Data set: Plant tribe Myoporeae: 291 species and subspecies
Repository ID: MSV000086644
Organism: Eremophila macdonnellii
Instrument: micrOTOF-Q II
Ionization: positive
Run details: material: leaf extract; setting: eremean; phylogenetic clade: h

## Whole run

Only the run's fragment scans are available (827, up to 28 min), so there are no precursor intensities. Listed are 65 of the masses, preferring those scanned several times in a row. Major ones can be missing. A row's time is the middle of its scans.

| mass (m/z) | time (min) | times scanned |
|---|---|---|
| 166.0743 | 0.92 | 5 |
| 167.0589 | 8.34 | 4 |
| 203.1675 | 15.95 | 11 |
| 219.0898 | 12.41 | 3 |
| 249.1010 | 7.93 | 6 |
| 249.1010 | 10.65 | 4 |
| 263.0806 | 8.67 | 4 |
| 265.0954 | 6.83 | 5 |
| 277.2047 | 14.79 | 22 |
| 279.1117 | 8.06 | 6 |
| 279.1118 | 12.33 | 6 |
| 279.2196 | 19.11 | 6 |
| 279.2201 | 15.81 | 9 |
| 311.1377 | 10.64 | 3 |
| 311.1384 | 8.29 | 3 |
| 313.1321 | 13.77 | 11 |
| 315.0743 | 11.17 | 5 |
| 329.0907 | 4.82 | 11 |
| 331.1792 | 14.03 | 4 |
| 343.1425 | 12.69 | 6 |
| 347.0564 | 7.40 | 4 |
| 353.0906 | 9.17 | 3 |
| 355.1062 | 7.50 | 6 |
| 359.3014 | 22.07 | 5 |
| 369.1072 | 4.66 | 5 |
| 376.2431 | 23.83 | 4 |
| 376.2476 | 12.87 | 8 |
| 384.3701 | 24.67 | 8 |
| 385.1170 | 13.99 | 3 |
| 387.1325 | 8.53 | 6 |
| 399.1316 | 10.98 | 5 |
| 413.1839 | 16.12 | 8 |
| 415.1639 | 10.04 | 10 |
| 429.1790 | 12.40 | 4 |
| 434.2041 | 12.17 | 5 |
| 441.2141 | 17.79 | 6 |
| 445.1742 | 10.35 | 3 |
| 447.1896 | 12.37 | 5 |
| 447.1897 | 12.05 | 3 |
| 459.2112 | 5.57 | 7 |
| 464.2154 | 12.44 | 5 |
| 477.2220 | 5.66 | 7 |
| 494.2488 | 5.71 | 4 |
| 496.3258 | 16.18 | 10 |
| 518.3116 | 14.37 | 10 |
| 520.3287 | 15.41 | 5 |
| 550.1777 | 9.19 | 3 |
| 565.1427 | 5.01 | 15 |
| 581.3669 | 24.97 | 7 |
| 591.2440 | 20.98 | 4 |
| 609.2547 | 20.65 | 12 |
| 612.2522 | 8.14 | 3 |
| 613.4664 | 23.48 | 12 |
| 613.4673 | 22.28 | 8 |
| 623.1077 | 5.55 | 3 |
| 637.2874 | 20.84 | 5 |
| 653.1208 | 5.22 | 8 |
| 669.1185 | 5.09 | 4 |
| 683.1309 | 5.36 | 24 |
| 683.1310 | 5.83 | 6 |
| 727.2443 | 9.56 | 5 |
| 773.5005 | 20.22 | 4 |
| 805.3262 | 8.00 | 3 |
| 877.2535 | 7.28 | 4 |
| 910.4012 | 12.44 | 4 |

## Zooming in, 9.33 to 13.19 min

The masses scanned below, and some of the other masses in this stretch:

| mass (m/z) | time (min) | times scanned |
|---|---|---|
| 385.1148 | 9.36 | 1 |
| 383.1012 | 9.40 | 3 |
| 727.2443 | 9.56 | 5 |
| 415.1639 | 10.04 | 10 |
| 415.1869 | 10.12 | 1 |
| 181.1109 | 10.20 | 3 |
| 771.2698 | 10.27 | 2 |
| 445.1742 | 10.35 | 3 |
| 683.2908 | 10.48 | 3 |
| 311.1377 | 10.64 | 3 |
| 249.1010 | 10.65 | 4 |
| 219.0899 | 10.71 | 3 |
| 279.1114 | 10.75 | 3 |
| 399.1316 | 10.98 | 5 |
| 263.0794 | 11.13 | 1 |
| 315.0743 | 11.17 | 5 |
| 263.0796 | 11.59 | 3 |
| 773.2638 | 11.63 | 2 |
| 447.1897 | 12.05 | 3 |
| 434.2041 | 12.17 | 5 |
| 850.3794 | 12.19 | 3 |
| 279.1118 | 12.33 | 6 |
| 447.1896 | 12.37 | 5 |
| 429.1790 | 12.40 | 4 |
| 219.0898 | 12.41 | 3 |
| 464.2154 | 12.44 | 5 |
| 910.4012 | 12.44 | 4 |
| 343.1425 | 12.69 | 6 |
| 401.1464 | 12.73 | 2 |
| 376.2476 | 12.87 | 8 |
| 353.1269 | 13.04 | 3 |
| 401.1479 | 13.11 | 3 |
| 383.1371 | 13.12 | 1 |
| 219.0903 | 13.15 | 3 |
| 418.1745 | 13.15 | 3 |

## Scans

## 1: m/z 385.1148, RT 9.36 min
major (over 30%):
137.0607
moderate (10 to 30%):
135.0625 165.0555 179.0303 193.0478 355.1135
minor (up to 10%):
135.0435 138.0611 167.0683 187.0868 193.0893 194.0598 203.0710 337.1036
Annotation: Best ion formula, uncertain: C17H21O10+. Estimated probability 0.57.
Assigned peaks: 135.0435 C8H7O2+; 137.0607 C8H9O2+; 165.0555 C9H9O3+; 167.0683 C9H11O3+; 193.0478 C10H9O4+ (C7H12O6 lost); 203.0710 C12H11O3+ (C5H10O7 lost)

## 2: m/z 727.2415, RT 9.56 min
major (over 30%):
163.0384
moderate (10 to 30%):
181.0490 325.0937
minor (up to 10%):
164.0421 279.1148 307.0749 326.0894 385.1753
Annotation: Best ion formula, uncertain: C33H43O18+. Estimated probability 0.54.
Assigned peaks: 163.0384 C9H7O3+; 181.0490 C9H9O4+; 279.1148 C22H15+; 325.0937 C15H17O8+; 385.1753 C26H25O3+

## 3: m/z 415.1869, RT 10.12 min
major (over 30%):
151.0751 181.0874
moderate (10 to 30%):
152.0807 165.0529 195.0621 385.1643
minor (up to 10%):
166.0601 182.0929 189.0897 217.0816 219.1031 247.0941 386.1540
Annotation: Best ion formula, uncertain: C22H27N2O6+. Estimated probability 0.84.
Assigned peaks: 151.0751 C9H11O2+; 165.0529 C9H9O3+; 181.0874 C10H13O3+; 189.0897 C12H13O2+; 195.0621 C5H11N2O6+; 217.0816 C8H13N2O5+ (C14H14O lost); 219.1031 C13H15O3+ (C9H12N2O3 lost)

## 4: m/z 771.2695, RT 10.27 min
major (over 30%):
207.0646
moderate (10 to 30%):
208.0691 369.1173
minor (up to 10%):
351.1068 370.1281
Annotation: Best ion formula, uncertain: C35H47O19+. Estimated probability 0.71.
Assigned peaks: 207.0646 C11H11O4+; 351.1068 C17H19O8+; 369.1173 C17H21O9+

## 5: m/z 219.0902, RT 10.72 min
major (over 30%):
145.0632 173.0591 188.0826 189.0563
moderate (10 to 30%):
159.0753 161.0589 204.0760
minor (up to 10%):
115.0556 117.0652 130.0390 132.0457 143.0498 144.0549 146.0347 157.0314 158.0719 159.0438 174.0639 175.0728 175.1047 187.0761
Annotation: Reads as calcium adduct ion (CaC8H19O4+). Estimated probability 0.66.

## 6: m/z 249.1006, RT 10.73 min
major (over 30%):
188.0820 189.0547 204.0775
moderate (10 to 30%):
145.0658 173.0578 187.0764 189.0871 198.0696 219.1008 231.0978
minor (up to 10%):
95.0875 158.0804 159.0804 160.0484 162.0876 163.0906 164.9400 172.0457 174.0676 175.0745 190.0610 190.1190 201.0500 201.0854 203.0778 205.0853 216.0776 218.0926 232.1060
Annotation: Reads as calcium adduct ion (CaC12H19NO2+). Estimated probability 0.65.

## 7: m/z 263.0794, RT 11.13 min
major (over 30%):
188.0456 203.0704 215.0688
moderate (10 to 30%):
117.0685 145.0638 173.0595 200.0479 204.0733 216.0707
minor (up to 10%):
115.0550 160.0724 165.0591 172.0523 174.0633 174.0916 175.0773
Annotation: Likely metal adduct ion. Estimated probability 0.59.

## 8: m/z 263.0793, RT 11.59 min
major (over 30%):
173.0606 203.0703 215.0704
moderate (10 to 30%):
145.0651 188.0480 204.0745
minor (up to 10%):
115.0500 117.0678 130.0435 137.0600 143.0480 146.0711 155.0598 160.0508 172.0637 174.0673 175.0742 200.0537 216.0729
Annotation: Likely metal adduct ion. Estimated probability 0.59.

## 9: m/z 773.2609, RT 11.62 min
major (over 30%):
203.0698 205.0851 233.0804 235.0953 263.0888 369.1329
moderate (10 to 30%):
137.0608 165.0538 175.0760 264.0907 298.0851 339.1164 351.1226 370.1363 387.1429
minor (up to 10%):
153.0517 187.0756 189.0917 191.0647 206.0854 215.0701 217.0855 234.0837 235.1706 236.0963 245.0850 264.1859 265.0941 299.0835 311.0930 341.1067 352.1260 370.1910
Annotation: Best ion formula, uncertain: C38H45O17+. Estimated probability 0.56.
Assigned peaks: 137.0608 C8H9O2+; 165.0538 C9H9O3+; 175.0760 C11H11O2+; 187.0756 C12H11O2+; 189.0917 C12H13O2+; 203.0698 C12H11O3+; 205.0851 C12H13O3+; 215.0701 C13H11O3+; 217.0855 C13H13O3+; 233.0804 C13H13O4+; 235.0953 C13H15O4+; 235.1706 C15H23O2+; 245.0850 C7H17O9+; 263.0888 C14H15O5+; 339.1164 C27H15+; 351.1226 C21H19O5+; 369.1329 C21H21O6+; 387.1429 C21H23O7+

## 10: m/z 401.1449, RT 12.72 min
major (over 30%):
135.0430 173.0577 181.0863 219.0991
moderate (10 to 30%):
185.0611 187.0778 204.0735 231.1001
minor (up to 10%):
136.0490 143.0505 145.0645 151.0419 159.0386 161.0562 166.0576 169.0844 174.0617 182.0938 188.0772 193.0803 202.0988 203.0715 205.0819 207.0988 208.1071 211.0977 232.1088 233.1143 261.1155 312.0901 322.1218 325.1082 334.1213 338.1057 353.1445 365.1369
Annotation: Reads as calcium adduct ion (CaC17H29O8+). Estimated probability 0.52.

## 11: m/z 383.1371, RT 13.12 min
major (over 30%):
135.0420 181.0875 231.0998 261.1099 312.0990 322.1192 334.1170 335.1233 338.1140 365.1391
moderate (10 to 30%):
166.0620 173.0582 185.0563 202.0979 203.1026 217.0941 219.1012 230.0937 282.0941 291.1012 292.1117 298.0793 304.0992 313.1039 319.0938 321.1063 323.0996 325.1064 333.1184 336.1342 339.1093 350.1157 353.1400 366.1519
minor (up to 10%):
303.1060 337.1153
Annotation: Reads as calcium adduct ion (CaC14H31O7S+). Estimated probability 0.68.

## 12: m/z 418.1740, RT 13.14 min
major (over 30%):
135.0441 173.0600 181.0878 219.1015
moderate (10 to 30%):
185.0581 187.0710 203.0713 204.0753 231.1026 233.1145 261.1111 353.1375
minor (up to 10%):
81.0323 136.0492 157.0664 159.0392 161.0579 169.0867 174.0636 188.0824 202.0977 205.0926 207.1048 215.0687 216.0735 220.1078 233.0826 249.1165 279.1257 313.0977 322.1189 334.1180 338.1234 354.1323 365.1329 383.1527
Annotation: Reads as calcium adduct ion (CaC17H32NO8+). Estimated probability 0.59.

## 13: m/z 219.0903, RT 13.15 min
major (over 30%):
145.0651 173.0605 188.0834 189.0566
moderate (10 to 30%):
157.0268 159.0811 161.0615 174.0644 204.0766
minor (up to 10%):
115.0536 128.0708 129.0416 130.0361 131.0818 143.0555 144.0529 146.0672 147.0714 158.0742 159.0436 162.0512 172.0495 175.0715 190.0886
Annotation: Reads as calcium adduct ion (CaC8H19O4+). Estimated probability 0.66.

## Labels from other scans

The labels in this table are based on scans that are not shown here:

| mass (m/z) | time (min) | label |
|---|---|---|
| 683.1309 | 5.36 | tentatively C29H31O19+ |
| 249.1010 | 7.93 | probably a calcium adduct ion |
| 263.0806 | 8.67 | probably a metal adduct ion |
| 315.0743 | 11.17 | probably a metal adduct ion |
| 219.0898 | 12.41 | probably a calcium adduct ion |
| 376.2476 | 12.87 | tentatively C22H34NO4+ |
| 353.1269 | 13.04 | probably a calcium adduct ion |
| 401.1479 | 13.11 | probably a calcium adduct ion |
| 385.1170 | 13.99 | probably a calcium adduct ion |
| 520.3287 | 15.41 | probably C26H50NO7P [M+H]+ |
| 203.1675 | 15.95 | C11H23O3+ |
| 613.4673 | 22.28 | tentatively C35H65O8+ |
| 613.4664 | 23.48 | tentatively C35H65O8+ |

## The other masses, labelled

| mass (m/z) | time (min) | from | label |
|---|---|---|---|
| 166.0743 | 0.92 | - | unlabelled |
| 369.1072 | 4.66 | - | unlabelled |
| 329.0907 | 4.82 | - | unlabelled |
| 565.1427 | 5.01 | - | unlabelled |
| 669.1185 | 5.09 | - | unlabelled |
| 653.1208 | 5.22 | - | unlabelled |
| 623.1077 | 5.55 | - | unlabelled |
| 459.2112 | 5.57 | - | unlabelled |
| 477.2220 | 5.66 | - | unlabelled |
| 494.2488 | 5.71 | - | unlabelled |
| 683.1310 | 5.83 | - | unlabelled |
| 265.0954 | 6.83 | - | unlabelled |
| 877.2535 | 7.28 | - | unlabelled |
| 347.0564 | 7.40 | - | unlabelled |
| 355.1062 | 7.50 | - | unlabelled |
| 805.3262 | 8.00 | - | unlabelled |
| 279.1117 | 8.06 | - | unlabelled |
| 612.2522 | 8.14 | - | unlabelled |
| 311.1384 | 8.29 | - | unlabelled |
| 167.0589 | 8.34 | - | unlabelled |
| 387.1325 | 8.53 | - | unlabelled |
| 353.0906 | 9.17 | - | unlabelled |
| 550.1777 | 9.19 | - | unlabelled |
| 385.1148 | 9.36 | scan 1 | tentatively C17H21O10+ |
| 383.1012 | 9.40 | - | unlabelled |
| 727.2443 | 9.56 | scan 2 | tentatively C33H43O18+ |
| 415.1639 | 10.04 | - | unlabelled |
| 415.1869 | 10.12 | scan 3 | tentatively C22H27N2O6+ |
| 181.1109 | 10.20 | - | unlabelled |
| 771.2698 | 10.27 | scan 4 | tentatively C35H47O19+ |
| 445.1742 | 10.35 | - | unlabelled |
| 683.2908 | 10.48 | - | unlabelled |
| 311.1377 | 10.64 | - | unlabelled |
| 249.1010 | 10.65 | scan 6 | probably a calcium adduct ion |
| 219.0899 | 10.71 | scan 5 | probably a calcium adduct ion |
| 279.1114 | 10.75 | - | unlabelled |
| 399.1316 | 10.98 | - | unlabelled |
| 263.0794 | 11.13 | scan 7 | probably a metal adduct ion |
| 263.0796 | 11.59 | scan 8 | probably a metal adduct ion |
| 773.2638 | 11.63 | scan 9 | tentatively C38H45O17+ |
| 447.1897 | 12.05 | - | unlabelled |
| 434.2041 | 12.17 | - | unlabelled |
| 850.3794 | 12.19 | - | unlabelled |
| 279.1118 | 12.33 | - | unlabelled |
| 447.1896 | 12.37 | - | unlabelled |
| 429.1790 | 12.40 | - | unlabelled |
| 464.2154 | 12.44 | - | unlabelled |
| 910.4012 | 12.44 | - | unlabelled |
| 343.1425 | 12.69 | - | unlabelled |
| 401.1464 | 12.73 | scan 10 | probably a calcium adduct ion |
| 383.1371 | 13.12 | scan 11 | probably a calcium adduct ion |
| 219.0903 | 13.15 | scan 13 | probably a calcium adduct ion |
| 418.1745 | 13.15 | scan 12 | probably a calcium adduct ion |
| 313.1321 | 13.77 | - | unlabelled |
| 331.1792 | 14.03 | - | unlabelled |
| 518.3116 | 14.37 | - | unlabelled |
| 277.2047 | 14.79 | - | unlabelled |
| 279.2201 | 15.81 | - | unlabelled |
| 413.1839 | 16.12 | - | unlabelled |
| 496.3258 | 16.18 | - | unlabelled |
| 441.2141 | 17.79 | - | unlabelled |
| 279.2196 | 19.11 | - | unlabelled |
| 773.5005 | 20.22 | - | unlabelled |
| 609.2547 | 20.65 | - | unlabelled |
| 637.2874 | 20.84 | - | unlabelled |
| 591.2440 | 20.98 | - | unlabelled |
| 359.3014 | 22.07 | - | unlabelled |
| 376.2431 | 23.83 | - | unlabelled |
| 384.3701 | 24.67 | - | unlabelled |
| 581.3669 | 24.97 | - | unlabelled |